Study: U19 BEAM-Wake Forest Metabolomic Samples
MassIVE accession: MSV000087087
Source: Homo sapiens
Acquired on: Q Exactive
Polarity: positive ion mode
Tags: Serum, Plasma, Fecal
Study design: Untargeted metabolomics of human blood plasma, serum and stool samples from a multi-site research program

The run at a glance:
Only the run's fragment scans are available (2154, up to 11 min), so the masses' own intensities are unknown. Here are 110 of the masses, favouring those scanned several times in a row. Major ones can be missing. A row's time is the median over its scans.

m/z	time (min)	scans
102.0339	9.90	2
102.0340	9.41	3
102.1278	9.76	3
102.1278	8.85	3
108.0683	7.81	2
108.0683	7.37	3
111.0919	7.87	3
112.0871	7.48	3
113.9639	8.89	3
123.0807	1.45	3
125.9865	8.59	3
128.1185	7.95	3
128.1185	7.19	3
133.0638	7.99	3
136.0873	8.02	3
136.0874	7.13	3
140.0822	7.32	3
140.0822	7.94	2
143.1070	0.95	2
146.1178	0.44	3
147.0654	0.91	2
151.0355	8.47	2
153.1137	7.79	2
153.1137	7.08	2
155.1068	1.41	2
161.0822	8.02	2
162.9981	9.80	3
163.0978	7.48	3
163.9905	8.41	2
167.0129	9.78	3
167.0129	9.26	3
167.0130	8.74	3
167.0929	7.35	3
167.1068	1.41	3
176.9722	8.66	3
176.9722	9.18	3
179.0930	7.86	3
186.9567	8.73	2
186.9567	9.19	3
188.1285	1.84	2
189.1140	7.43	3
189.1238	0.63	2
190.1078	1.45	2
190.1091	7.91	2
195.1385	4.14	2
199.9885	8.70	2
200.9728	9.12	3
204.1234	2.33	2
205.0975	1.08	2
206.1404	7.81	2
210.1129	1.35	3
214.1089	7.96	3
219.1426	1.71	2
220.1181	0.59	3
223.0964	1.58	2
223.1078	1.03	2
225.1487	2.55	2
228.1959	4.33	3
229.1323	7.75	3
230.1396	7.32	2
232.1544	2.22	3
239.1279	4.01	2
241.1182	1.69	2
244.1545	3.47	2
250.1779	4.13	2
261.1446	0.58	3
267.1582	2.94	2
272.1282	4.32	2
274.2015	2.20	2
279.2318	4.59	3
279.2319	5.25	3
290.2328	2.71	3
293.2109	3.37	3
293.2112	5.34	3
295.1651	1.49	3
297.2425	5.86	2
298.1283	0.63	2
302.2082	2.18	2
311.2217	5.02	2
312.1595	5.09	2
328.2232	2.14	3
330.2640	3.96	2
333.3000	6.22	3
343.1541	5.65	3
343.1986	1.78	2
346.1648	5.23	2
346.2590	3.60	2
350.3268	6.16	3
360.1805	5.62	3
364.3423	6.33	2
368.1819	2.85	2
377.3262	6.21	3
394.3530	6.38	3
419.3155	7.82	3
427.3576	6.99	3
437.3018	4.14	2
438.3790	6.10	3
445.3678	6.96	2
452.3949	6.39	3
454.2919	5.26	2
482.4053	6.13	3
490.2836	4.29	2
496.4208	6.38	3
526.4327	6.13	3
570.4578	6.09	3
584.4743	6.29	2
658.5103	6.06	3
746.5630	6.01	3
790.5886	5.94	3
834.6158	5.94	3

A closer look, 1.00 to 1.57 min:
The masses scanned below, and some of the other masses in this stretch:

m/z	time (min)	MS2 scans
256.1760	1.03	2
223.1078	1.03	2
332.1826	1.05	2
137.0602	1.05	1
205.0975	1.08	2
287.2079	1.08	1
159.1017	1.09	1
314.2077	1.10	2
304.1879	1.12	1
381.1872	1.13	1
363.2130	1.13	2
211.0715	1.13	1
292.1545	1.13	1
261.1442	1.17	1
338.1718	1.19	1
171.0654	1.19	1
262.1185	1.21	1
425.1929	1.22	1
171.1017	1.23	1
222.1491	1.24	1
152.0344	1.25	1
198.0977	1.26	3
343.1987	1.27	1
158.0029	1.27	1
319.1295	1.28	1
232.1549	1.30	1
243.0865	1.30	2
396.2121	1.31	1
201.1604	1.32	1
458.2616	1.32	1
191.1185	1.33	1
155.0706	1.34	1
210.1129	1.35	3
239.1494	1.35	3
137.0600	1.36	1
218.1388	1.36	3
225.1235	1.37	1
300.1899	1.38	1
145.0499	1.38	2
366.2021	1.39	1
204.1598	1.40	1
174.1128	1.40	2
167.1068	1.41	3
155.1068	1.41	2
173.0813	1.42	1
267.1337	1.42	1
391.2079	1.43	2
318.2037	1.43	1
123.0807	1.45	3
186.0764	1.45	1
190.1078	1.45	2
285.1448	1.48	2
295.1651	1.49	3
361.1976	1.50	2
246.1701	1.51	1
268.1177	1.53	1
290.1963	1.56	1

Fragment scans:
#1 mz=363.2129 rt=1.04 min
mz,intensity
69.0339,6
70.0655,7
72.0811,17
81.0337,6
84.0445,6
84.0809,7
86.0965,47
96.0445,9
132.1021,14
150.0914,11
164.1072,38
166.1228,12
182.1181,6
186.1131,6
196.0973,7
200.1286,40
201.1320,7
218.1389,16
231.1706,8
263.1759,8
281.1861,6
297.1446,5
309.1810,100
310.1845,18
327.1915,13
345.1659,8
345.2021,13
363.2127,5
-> Likely formula C16H30N2O7 ([M+H]+, ion C16H31N2O7+). Confidence 0.97.
Peak formulas, by exact mass:
- 363.2127: precursor
- 345.2021: C16H29N2O6+ loss of H2O
- 327.1915: C16H27N2O5+ loss of 2 H2O
- 309.1810: C16H25N2O4+ loss of 3 H2O
- 297.1446: C14H21N2O5+
- 281.1861: C15H25N2O3+
- 263.1759: C15H23N2O2+
- 231.1706: C11H23N2O3+
- 218.1389: C10H20NO4+
- 200.1286: C10H18NO3+
- 196.0973: C10H14NO3+
- 186.1131: C9H16NO3+
- 182.1181: C10H16NO2+
- 166.1228: C10H16NO+
- 164.1072: C10H14NO+
- 150.0914: C9H12NO+
- 132.1021: C6H14NO2+
- 96.0445: C5H6NO+
- 86.0965: C5H12N+
- 84.0809: C5H10N+
- 84.0445: C4H6NO+
- 81.0337: C5H5O+
- 72.0811: C4H10N+
- 70.0655: C4H8N+
- 69.0339: C4H5O+

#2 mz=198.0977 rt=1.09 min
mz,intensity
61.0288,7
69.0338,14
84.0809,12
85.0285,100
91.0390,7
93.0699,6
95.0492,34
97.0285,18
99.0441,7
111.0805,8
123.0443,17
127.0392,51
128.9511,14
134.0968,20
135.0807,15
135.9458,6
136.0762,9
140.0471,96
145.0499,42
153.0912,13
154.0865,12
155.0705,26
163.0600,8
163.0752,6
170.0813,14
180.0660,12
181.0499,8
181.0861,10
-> Likely formula C6H12O6 ([M+NH4]+, ion C6H16NO6+).

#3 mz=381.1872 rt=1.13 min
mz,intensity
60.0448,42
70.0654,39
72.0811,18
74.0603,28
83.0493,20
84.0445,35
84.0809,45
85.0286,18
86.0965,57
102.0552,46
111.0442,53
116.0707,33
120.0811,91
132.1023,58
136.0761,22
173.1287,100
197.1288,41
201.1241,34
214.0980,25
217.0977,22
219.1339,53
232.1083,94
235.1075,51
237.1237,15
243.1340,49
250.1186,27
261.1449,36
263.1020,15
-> Likely formula C15H28N2O9 ([M+H]+, ion C15H29N2O9+). Confidence 0.93. Class: Carboxylic acids and derivatives.
Peak formulas, by exact mass:
- 261.1449: C11H21N2O5+
- 243.1340: C11H19N2O4+
- 237.1237: C12H17N2O3+
- 235.1075: C12H15N2O3+
- 219.1339: C9H19N2O4+
- 217.0977: C12H13N2O2+
- 201.1241: C9H17N2O3+
- 197.1288: C10H17N2O2+
- 173.1287: C8H17N2O2+
- 136.0761: C8H10NO+
- 132.1023: C6H14NO2+
- 120.0811: C8H10N+
- 116.0707: C5H10NO2+
- 111.0442: C6H7O2+
- 102.0552: C4H8NO2+
- 86.0965: C5H12N+
- 85.0286: C4H5O2+
- 84.0809: C5H10N+
- 84.0445: C4H6NO+
- 83.0493: C5H7O+
- 74.0603: C3H8NO+
- 72.0811: C4H10N+
- 70.0654: C4H8N+
- 60.0448: C2H6NO+

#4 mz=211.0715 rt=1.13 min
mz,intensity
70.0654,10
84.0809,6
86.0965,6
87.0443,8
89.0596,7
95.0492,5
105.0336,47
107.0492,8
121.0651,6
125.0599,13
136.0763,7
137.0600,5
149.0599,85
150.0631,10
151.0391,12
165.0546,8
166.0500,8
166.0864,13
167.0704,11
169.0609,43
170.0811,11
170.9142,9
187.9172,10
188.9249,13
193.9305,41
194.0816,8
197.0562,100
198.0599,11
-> Likely formula C9H10N2O4 ([M+H]+, ion C9H11N2O4+). Confidence 0.78.
Peak formulas, by exact mass:
- 197.0562: C8H9N2O4+ loss of CH2
- 169.0609: C7H9N2O3+ loss of C2H2O
- 166.0500: C8H8NO3+ loss of CH3NO
- 151.0391: C8H7O3+ loss of CH4N2O
- 137.0600: C8H9O2+ loss of CH2N2O2
- 136.0763: C8H10NO+ loss of CHNO3
- 125.0599: C7H9O2+ loss of C2H2N2O2
- 121.0651: C8H9O+ loss of CH2N2O3
- 107.0492: C7H7O+
- 105.0336: C7H5O+
- 95.0492: C6H7O+
- 87.0443: C4H7O2+
- 70.0654: C4H8N+

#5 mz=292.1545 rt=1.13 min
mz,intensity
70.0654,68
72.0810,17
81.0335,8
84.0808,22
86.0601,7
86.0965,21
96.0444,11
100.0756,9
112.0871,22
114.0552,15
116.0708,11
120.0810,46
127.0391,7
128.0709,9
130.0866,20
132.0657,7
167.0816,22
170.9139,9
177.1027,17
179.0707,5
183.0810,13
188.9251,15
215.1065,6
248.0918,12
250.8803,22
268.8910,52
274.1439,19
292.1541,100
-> Tentative composition C16H22NO4+. Confidence 0.83.
Peak formulas, by exact mass:
- 292.1541: precursor
- 274.1439: C16H20NO3+ loss of H2O
- 248.0918: C13H14NO4+ loss of C3H8
- 215.1065: C14H15O2+ loss of C2H7NO2
- 183.0810: C13H11O+
- 179.0707: C10H11O3+
- 132.0657: C5H10NO3+
- 130.0866: C6H12NO2+
- 128.0709: C6H10NO2+
- 127.0391: C6H7O3+
- 120.0810: C8H10N+
- 116.0708: C5H10NO2+
- 114.0552: C5H8NO2+
- 100.0756: C5H10NO+
- 96.0444: C5H6NO+
- 86.0965: C5H12N+
- 86.0601: C4H8NO+
- 84.0808: C5H10N+
- 81.0335: C5H5O+
- 72.0810: C4H10N+
- 70.0654: C4H8N+

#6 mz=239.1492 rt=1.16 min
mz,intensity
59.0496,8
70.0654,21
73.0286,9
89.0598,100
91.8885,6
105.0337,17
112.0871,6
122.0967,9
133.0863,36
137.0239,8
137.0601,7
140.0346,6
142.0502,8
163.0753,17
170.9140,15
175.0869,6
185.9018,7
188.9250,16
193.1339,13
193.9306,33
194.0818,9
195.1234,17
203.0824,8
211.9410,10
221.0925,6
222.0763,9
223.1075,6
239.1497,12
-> Small ions: 133.0863 C6H13O3+, 122.0967 C8H12N+, 112.0871 C5H10N3+, 89.0598 C4H9O2+, 70.0654 C4H8N+, 59.0496 C3H7O+. Formula: undetermined. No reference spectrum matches.

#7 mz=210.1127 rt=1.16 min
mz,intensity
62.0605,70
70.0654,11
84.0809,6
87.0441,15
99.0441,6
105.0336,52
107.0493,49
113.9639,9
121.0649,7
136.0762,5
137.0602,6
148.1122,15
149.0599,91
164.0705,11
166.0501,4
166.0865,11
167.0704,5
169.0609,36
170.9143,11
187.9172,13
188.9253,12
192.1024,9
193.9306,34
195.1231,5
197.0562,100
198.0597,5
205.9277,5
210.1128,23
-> The ion is C11H16NO3+. Confidence 0.99.
Peak formulas, by exact mass:
- 210.1128: precursor
- 192.1024: C11H14NO2+ loss of H2O
- 167.0704: C9H11O3+ loss of C2H5N
- 166.0865: C9H12NO2+ loss of C2H4O
- 166.0501: C8H8NO3+ loss of C3H8
- 164.0705: C9H10NO2+ loss of C2H6O
- 149.0599: C9H9O2+ loss of C2H7NO
- 148.1122: C10H14N+ loss of CH2O3
- 137.0602: C8H9O2+ loss of C3H7NO
- 136.0762: C8H10NO+ loss of C3H6O2
- 121.0649: C8H9O+ loss of C3H7NO2
- 107.0493: C7H7O+
- 105.0336: C7H5O+
- 99.0441: C5H7O2+
- 87.0441: C4H7O2+
- 84.0809: C5H10N+
- 70.0654: C4H8N+
- 62.0605: C2H8NO+
Ranked candidates for C11H15NO3 [M+H]+:
- NCCOC(=O)CCc1ccccc1O, p=0.06
- N-(2-hydroxyethyl)-3-(4-hydroxyphenyl)propanamide, O=C(CCc1ccc(O)cc1)NCCO, p=0.05
- N-(2-hydroxyethyl)-3-(2-hydroxyphenyl)propanamide, O=C(CCc1ccccc1O)NCCO, p=0.04
- something else, p=0.85

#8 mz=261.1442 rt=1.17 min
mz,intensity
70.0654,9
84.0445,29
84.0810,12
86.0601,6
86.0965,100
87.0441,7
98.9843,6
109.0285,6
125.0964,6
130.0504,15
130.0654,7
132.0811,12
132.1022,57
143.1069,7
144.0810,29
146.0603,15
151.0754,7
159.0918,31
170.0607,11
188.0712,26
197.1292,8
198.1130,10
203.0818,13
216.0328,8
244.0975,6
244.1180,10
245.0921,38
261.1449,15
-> Likely gamma-Glutamylleucine, CC(C)CC(NC(=O)CCC(N)C(=O)O)C(=O)O or a close isomer (C11H20N2O5, [M+H]+). Confidence 0.85. Class: Carboxylic acids and derivatives.
Peak formulas, by exact mass:
- 261.1449: precursor
- 244.1180: C11H18NO5+ loss of NH3
- 198.1130: C10H16NO3+ loss of CH5NO2
- 197.1292: C10H17N2O2+ loss of CH2O2 + H2O
- 159.0918: C10H11N2+
- 151.0754: C9H11O2+
- 146.0603: C9H8NO+
- 144.0810: C10H10N+
- 143.1069: C8H15O2+
- 132.1022: C6H14NO2+
- 132.0811: C9H10N+
- 130.0654: C9H8N+
- 130.0504: C5H8NO3+
- 125.0964: C8H13O+
- 109.0285: C6H5O2+
- 87.0441: C4H7O2+
- 86.0965: C5H12N+
- 86.0601: C4H8NO+
- 84.0810: C5H10N+
- 84.0445: C4H6NO+
- 70.0654: C4H8N+
Ranked candidates for C11H20N2O5 [M+H]+:
- gamma-Glutamylleucine, CC(C)CC(NC(=O)CCC(N)C(=O)O)C(=O)O, p=0.50
- gamma-Glu-Ile, CCC(C)C(NC(=O)CCC(N)C(=O)O)C(=O)O, p=0.05
- something else, p=0.45

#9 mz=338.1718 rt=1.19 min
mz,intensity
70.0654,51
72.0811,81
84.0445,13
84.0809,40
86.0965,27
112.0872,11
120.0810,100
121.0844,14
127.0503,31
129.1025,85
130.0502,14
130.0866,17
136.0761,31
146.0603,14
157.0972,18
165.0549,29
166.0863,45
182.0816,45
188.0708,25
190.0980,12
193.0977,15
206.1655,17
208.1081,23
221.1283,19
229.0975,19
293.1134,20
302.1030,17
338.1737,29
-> [M+H]+ of C16H23N3O5; a weak lead is Val-Gly-Tyr, CC(C)C(N)C(=O)NCC(=O)NC(Cc1ccc(O)cc1)C(=O)O or something close to it. Confidence 0.52.
Peak formulas, by exact mass:
- 338.1737: precursor
- 293.1134: C14H17N2O5+ loss of C2H7N
- 229.0975: C13H13N2O2+
- 221.1283: C12H17N2O2+
- 208.1081: C10H14N3O2+
- 206.1655: C12H20N3+
- 193.0977: C10H13N2O2+
- 190.0980: C10H12N3O+
- 188.0708: C11H10NO2+
- 182.0816: C9H12NO3+
- 166.0863: C9H12NO2+
- 165.0549: C9H9O3+
- 157.0972: C7H13N2O2+
- 146.0603: C9H8NO+
- 136.0761: C8H10NO+
- 130.0866: C6H12NO2+
- 130.0502: C5H8NO3+
- 129.1025: C6H13N2O+
- 127.0503: C5H7N2O2+
- 120.0810: C8H10N+
- 112.0872: C5H10N3+
- 86.0965: C5H12N+
- 84.0809: C5H10N+
- 84.0445: C4H6NO+
- 72.0811: C4H10N+
- 70.0654: C4H8N+
Ranked candidates for C16H23N3O5 [M+H]+:
- Val-Gly-Tyr, CC(C)C(N)C(=O)NCC(=O)NC(Cc1ccc(O)cc1)C(=O)O, p=0.34
- Gly-Val-Tyr, CC(C)C(NC(=O)CN)C(=O)NC(Cc1ccc(O)cc1)C(=O)O, p=0.08
- something else, p=0.58

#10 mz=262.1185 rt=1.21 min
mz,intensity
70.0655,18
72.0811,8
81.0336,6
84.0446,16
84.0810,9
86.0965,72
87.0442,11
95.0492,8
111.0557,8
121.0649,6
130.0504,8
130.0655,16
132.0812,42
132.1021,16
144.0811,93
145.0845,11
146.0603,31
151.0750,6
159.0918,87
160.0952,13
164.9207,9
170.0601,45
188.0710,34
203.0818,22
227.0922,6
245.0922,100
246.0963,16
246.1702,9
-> Likely Trp-gly, NC(Cc1c[nH]c2ccccc12)C(=O)NCC(=O)O or a close isomer (C13H15N3O3, [M+H]+). Confidence 0.76. Class: Carboxylic acids and derivatives.
Peak formulas, by exact mass:
- 245.0922: C13H13N2O3+ loss of NH3
- 203.0818: C11H11N2O2+ loss of C2H5NO
- 188.0710: C11H10NO2+ loss of C2H6N2O
- 170.0601: C11H8NO+ loss of C2H8N2O2
- 159.0918: C10H11N2+
- 151.0750: C9H11O2+
- 146.0603: C9H8NO+
- 144.0811: C10H10N+
- 132.0812: C9H10N+
- 130.0655: C9H8N+
- 130.0504: C5H8NO3+
- 121.0649: C8H9O+
- 111.0557: C5H7N2O+
- 95.0492: C6H7O+
- 87.0442: C4H7O2+
- 86.0965: C5H12N+
- 84.0810: C5H10N+
- 84.0446: C4H6NO+
- 81.0336: C5H5O+
- 72.0811: C4H10N+
- 70.0655: C4H8N+

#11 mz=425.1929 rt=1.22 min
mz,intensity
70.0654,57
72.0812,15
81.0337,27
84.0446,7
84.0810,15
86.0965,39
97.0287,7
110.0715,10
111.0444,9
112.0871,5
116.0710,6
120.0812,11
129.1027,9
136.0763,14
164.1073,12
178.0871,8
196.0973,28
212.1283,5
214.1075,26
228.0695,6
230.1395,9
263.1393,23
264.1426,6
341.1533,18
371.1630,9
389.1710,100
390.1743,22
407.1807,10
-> Likely formula C20H28N2O8 ([M+H]+, ion C20H29N2O8+). Confidence 0.95. Class: Carboxylic acids and derivatives.
Peak formulas, by exact mass:
- 407.1807: C20H27N2O7+ loss of H2O
- 389.1710: C20H25N2O6+ loss of 2 H2O
- 263.1393: C14H19N2O3+
- 230.1395: C11H20NO4+
- 214.1075: C10H16NO4+
- 212.1283: C11H18NO3+
- 196.0973: C10H14NO3+
- 178.0871: C10H12NO2+
- 164.1073: C10H14NO+
- 136.0763: C8H10NO+
- 129.1027: C6H13N2O+
- 120.0812: C8H10N+
- 116.0710: C5H10NO2+
- 111.0444: C6H7O2+
- 97.0287: C5H5O2+
- 86.0965: C5H12N+
- 84.0810: C5H10N+
- 84.0446: C4H6NO+
- 81.0337: C5H5O+
- 72.0812: C4H10N+
- 70.0654: C4H8N+
Ranked candidates for C20H28N2O8 [M+H]+:
- O=C(O)C(Cc1ccccc1)NC(=O)C1CCCN1CC(=O)C(O)C(O)C(O)CO (in silico), p=0.10
- O=C(O)C(Cc1ccccc1)NC(=O)C1CCCN1CC1(O)OC(CO)C(O)C1O (in silico), p=0.09
- something else, p=0.81

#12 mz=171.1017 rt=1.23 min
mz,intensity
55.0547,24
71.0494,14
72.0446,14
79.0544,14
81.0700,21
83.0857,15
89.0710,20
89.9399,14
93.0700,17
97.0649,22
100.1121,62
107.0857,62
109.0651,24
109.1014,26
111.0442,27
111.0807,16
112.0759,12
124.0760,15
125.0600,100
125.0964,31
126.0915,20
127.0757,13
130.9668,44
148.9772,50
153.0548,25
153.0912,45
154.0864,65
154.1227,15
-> Likely formula C9H14O3 ([M+H]+, ion C9H15O3+). Confidence 0.94.
Peak formulas, by exact mass:
- 153.0912: C9H13O2+ loss of H2O
- 127.0757: C7H11O2+ loss of C2H4O
- 125.0964: C8H13O+ loss of CH2O2
- 125.0600: C7H9O2+ loss of C2H6O
- 111.0807: C7H11O+ loss of C2H4O2
- 111.0442: C6H7O2+ loss of C3H8O
- 109.1014: C8H13+ loss of CH2O3
- 109.0651: C7H9O+ loss of C2H6O2
- 107.0857: C8H11+ loss of CH2O2 + H2O
- 97.0649: C6H9O+ loss of C3H6O2
- 93.0700: C7H9+ loss of C2H6O3
- 83.0857: C6H11+ loss of C3H4O3
- 81.0700: C6H9+ loss of C3H6O3
- 79.0544: C6H7+ loss of C3H8O3
- 71.0494: C4H7O+
- 55.0547: C4H7+
Ranked candidates for C9H14O3 [M+H]+:
- 4-hydroxybut-2-enyl 2-methylbut-2-enoate, CC=C(C)C(=O)OCC=CCO, p=0.10
- 3-Hexenyl pyruvate, CCC=CCCOC(=O)C(C)=O, p=0.03
- something else, p=0.87

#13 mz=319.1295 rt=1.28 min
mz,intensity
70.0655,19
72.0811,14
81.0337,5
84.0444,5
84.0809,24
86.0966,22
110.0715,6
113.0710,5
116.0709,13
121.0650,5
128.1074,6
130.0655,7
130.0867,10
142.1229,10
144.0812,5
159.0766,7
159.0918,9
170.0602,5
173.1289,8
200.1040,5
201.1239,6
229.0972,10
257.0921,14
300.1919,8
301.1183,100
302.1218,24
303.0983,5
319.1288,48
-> Tentative composition C16H19N2O5+. Another ion of the same compound would help confirm this. Confidence 0.53.
Peak formulas, by exact mass:
- 319.1288: precursor
- 303.0983: C15H15N2O5+ loss of CH4
- 301.1183: C16H17N2O4+ loss of H2O
- 257.0921: C14H13N2O3+ loss of C2H6O2
- 229.0972: C13H13N2O2+ loss of C3H6O3
- 170.0602: C11H8NO+
- 159.0918: C10H11N2+
- 159.0766: C6H11N2O3+
- 144.0812: C10H10N+
- 130.0867: C6H12NO2+
- 130.0655: C9H8N+
- 128.1074: C7H14NO+
- 121.0650: C8H9O+
- 116.0709: C5H10NO2+
- 113.0710: C5H9N2O+
- 86.0966: C5H12N+
- 84.0809: C5H10N+
- 84.0444: C4H6NO+
- 81.0337: C5H5O+
- 72.0811: C4H10N+
- 70.0655: C4H8N+

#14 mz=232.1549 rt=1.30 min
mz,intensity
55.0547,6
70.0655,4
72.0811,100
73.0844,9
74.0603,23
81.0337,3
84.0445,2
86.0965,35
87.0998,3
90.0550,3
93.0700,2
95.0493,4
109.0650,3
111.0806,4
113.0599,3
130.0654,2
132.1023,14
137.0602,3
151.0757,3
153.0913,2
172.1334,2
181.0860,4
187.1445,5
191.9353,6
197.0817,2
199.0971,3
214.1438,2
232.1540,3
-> The ion is C11H22NO4+. Confidence 1.00. Class: Carboxylic acids and derivatives.
Peak formulas, by exact mass:
- 232.1540: precursor
- 132.1023: C6H14NO2+
- 86.0965: C5H12N+
- 74.0603: C3H8NO+
- 72.0811: C4H10N+
- 55.0547: C4H7+

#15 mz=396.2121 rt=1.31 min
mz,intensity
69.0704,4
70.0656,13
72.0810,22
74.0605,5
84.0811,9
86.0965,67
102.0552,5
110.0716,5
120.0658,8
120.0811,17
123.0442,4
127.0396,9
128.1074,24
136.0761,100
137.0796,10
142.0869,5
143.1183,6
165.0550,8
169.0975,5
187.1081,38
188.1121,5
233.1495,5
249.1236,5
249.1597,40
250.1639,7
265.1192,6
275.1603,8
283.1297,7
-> [M+H]+ of C19H29N3O6; a weak lead is Leu-Tyr-Thr, CC(C)CC(N)C(=O)NC(Cc1ccc(O)cc1)C(=O)NC(C(=O)O)C(C)O or something close to it. Confidence 0.51.
Peak formulas, by exact mass:
- 283.1297: C13H19N2O5+
- 275.1603: C12H23N2O5+
- 265.1192: C13H17N2O4+
- 249.1597: C14H21N2O2+
- 249.1236: C13H17N2O3+
- 233.1495: C10H21N2O4+
- 187.1081: C8H15N2O3+
- 169.0975: C8H13N2O2+
- 165.0550: C9H9O3+
- 143.1183: C7H15N2O+
- 142.0869: C7H12NO2+
- 136.0761: C8H10NO+
- 128.1074: C7H14NO+
- 127.0396: C6H7O3+
- 123.0442: C7H7O2+
- 120.0811: C8H10N+
- 120.0658: C4H10NO3+
- 110.0716: C5H8N3+
- 102.0552: C4H8NO2+
- 86.0965: C5H12N+
- 84.0811: C5H10N+
- 74.0605: C3H8NO+
- 72.0810: C4H10N+
- 70.0656: C4H8N+
- 69.0704: C5H9+

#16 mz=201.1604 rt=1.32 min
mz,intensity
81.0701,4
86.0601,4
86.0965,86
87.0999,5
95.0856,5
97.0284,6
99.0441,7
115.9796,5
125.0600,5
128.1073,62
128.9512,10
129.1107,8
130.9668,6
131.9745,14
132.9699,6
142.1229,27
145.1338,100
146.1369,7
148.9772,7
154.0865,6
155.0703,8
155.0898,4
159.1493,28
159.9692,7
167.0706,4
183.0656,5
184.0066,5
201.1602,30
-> [M+H]+ of C10H20N2O2; a weak lead is CCC(=O)NCCCCCNC(C)=O or something close to it. This structure is predicted, not taken from a compound database. Confidence 0.91. Class: Carboxylic acids and derivatives.
Peak formulas, by exact mass:
- 201.1602: precursor
- 159.1493: C8H19N2O+ loss of C2H2O
- 145.1338: C7H17N2O+ loss of C3H4O
- 142.1229: C8H16NO+ loss of C2H5NO
- 128.1073: C7H14NO+ loss of C3H7NO
- 99.0441: C5H7O2+
- 97.0284: C5H5O2+
- 95.0856: C7H11+
- 86.0965: C5H12N+
- 86.0601: C4H8NO+
- 81.0701: C6H9+

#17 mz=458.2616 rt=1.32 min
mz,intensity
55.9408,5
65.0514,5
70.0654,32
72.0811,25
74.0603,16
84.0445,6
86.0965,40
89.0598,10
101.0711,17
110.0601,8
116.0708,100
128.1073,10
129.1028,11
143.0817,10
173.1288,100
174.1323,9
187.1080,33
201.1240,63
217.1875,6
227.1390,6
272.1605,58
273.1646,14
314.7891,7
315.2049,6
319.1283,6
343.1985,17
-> Likely formula C20H35N5O7 ([M+H]+, ion C20H36N5O7+). Confidence 0.97. Class: Polypeptides.
Peak formulas, by exact mass:
- 343.1985: C15H27N4O5+
- 272.1605: C12H22N3O4+
- 227.1390: C11H19N2O3+
- 201.1240: C9H17N2O3+
- 187.1080: C8H15N2O3+
- 173.1288: C8H17N2O2+
- 143.0817: C6H11N2O2+
- 129.1028: C6H13N2O+
- 128.1073: C7H14NO+
- 116.0708: C5H10NO2+
- 110.0601: C6H8NO+
- 101.0711: C4H9N2O+
- 89.0598: C4H9O2+
- 86.0965: C5H12N+
- 84.0445: C4H6NO+
- 74.0603: C3H8NO+
- 72.0811: C4H10N+
- 70.0654: C4H8N+

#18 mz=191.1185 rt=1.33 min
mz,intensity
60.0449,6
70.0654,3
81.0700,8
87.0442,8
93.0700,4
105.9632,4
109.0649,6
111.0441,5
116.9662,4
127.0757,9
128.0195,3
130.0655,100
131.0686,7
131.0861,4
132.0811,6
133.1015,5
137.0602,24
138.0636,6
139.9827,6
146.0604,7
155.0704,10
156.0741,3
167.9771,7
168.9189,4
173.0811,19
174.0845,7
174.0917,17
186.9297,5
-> The ion is C11H15N2O+. Confidence 0.95. Class: Indoles and derivatives.
Peak formulas, by exact mass:
- 174.0917: C11H12NO+ loss of NH3
- 146.0604: C9H8NO+ loss of C2H7N
- 133.1015: C10H13+ loss of CH2N2O
- 132.0811: C9H10N+ loss of C2H5NO
- 130.0655: C9H8N+ loss of C2H7NO
- 109.0649: C7H9O+ loss of C4H6N2
- 81.0700: C6H9+
- 60.0449: C2H6NO+

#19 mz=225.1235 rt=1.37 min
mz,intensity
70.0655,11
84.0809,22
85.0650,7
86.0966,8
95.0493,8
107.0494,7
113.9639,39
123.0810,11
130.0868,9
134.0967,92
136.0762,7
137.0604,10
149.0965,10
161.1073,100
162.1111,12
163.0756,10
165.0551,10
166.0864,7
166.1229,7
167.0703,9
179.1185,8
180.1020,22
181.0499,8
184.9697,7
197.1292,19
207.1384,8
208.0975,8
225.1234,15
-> The ion is C11H17N2O3+. Confidence 0.97.
Peak formulas, by exact mass:
- 225.1234: precursor
- 208.0975: C11H14NO3+ loss of NH3
- 197.1292: C10H17N2O2+ loss of CO
- 180.1020: C10H14NO2+ loss of CH3NO
- 179.1185: C10H15N2O+ loss of CH2O2
- 167.0703: C9H11O3+ loss of C2H6N2
- 166.1229: C10H16NO+ loss of CHNO2
- 166.0864: C9H12NO2+ loss of C2H5NO
- 165.0551: C9H9O3+ loss of C2H8N2
- 163.0756: C10H11O2+ loss of CH6N2O
- 161.1073: C10H13N2+ loss of CH2O2 + H2O
- 149.0965: C10H13O+ loss of CH4N2O2
- 137.0604: C8H9O2+ loss of C3H8N2O
- 136.0762: C8H10NO+ loss of C3H7NO2
- 134.0967: C9H12N+ loss of C2H5NO3
- 130.0868: C6H12NO2+ loss of C5H5NO
- 123.0810: C8H11O+
- 107.0494: C7H7O+
- 95.0493: C6H7O+
- 86.0966: C5H12N+
- 85.0650: C5H9O+
- 84.0809: C5H10N+
- 70.0655: C4H8N+

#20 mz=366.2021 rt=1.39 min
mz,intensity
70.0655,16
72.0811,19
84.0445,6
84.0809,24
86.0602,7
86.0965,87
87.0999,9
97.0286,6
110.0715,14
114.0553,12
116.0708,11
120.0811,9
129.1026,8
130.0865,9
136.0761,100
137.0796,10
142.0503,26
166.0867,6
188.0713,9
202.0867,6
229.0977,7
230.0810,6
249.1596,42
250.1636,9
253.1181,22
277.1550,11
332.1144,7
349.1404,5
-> [M+H]+ of C18H27N3O5; a weak lead is Ile-Tyr-Ala, CCC(C)C(N)C(=O)NC(Cc1ccc(O)cc1)C(=O)NC(C)C(=O)O or something close to it. Confidence 0.50.
Peak formulas, by exact mass:
- 277.1550: C15H21N2O3+ loss of C3H7NO2
- 253.1181: C12H17N2O4+
- 249.1596: C14H21N2O2+
- 202.0867: C12H12NO2+
- 188.0713: C11H10NO2+
- 166.0867: C9H12NO2+
- 142.0503: C6H8NO3+
- 136.0761: C8H10NO+
- 130.0865: C6H12NO2+
- 129.1026: C6H13N2O+
- 120.0811: C8H10N+
- 116.0708: C5H10NO2+
- 114.0553: C5H8NO2+
- 110.0715: C5H8N3+
- 97.0286: C5H5O2+
- 86.0965: C5H12N+
- 86.0602: C4H8NO+
- 84.0809: C5H10N+
- 84.0445: C4H6NO+
- 72.0811: C4H10N+
- 70.0655: C4H8N+

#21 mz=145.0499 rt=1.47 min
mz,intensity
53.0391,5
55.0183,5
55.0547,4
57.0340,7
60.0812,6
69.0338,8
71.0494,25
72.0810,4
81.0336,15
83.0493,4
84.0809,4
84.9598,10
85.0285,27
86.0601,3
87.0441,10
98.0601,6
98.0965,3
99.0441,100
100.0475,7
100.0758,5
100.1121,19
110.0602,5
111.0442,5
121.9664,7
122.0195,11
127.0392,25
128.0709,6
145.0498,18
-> The ion is C6H9O4+. Confidence 1.00.
Peak formulas, by exact mass:
- 145.0498: precursor
- 127.0392: C6H7O3+ loss of H2O
- 99.0441: C5H7O2+ loss of CH2O2
- 87.0441: C4H7O2+ loss of C2H2O2
- 85.0285: C4H5O2+ loss of C2H4O2
- 83.0493: C5H7O+ loss of CH2O3
- 81.0336: C5H5O+ loss of CH2O2 + H2O
- 71.0494: C4H7O+ loss of C2H2O3
- 69.0338: C4H5O+ loss of C2H4O3
- 57.0340: C3H5O+ loss of C3H4O3
- 55.0183: C3H3O+ loss of C3H6O3
- 53.0391: C4H5+ loss of C2H4O4

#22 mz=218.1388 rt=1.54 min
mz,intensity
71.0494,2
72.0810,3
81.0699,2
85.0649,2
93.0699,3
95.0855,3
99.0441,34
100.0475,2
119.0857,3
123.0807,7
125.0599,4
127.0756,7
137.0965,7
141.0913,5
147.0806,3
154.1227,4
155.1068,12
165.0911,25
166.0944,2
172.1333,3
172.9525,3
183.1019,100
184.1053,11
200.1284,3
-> The ion is C10H20NO4+. Confidence 1.00.
Peak formulas, by exact mass:
- 183.1019: C10H15O3+ loss of H2O + NH3
- 165.0911: C10H13O2+ loss of 2 H2O + NH3
- 155.1068: C9H15O2+ loss of CH5NO2
- 141.0913: C8H13O2+ loss of C2H7NO2
- 137.0965: C9H13O+
- 127.0756: C7H11O2+ loss of C3H9NO2
- 123.0807: C8H11O+
- 99.0441: C5H7O2+

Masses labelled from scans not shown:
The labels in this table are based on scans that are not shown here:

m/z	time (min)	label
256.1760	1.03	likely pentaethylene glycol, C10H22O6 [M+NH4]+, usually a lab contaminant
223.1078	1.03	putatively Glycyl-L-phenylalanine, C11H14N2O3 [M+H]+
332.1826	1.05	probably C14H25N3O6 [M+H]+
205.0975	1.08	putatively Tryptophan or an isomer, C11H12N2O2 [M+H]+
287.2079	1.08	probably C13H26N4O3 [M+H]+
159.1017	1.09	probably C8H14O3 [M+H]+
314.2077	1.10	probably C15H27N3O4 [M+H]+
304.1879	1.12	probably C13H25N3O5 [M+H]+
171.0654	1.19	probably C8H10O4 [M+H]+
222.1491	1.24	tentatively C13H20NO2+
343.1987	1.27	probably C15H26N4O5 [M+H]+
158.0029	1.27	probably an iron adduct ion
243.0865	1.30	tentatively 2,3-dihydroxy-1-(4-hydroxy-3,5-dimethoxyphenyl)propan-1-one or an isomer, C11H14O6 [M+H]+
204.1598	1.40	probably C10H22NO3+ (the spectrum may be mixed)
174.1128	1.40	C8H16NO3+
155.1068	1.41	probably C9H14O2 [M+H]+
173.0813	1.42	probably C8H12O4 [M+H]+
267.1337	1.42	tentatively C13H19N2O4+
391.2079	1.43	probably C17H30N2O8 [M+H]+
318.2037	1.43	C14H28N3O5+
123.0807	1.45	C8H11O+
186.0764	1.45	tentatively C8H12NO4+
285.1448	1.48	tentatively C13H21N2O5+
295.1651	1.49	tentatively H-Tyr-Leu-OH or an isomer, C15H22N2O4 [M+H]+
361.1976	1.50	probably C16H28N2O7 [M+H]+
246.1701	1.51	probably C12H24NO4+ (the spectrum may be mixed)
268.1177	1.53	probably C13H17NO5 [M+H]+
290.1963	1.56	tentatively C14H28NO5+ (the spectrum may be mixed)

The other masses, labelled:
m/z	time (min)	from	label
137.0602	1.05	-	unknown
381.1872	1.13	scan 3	probably C15H28N2O9 [M+H]+
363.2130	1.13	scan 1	probably C16H30N2O7 [M+H]+
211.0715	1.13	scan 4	probably C9H10N2O4 [M+H]+
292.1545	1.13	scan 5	tentatively C16H22NO4+
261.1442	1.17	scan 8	likely gamma-Glutamylleucine or an isomer, C11H20N2O5 [M+H]+
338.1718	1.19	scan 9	tentatively Val-Gly-Tyr or an isomer, C16H23N3O5 [M+H]+
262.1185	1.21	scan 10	likely Trp-gly or an isomer, C13H15N3O3 [M+H]+
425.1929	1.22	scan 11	probably C20H28N2O8 [M+H]+
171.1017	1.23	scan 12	probably C9H14O3 [M+H]+
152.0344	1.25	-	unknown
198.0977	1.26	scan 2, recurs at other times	probably C6H12O6 [M+NH4]+ (perhaps background, or a peak's tail)
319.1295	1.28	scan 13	tentatively C16H19N2O5+
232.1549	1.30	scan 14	C11H22NO4+
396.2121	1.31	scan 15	tentatively Leu-Tyr-Thr or an isomer, C19H29N3O6 [M+H]+
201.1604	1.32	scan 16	tentatively CCC(=O)NCCCCCNC(C)=O or an isomer, C10H20N2O2 [M+H]+
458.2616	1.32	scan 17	probably C20H35N5O7 [M+H]+
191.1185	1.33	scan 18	C11H15N2O+
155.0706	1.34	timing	probably [M+H-H2O]+ of the molecule that gives 173.0813 (C8H12O4)
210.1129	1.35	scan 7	C11H16NO3+
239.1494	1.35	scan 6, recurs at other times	unknown (perhaps background, or a peak's tail)
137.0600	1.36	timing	probably [M+H-2H2O]+ of the molecule that gives 173.0813 (C8H12O4)
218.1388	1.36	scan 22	C10H20NO4+
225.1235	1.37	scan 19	C11H17N2O3+
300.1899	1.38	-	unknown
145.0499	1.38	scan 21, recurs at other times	C6H9O4+ (perhaps background, or a peak's tail)
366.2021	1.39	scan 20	tentatively Ile-Tyr-Ala or an isomer, C18H27N3O5 [M+H]+
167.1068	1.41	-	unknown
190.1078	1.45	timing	probably [M+NH4]+ of the molecule that gives 173.0813 (C8H12O4)

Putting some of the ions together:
- At 1.42 min, 4 masses probably come from one molecule, C8H12O4: 173.0813 [M+H]+, 190.1078 [M+NH4]+, 155.0706 [M+H-H2O]+ and 137.0600 [M+H-2H2O]+.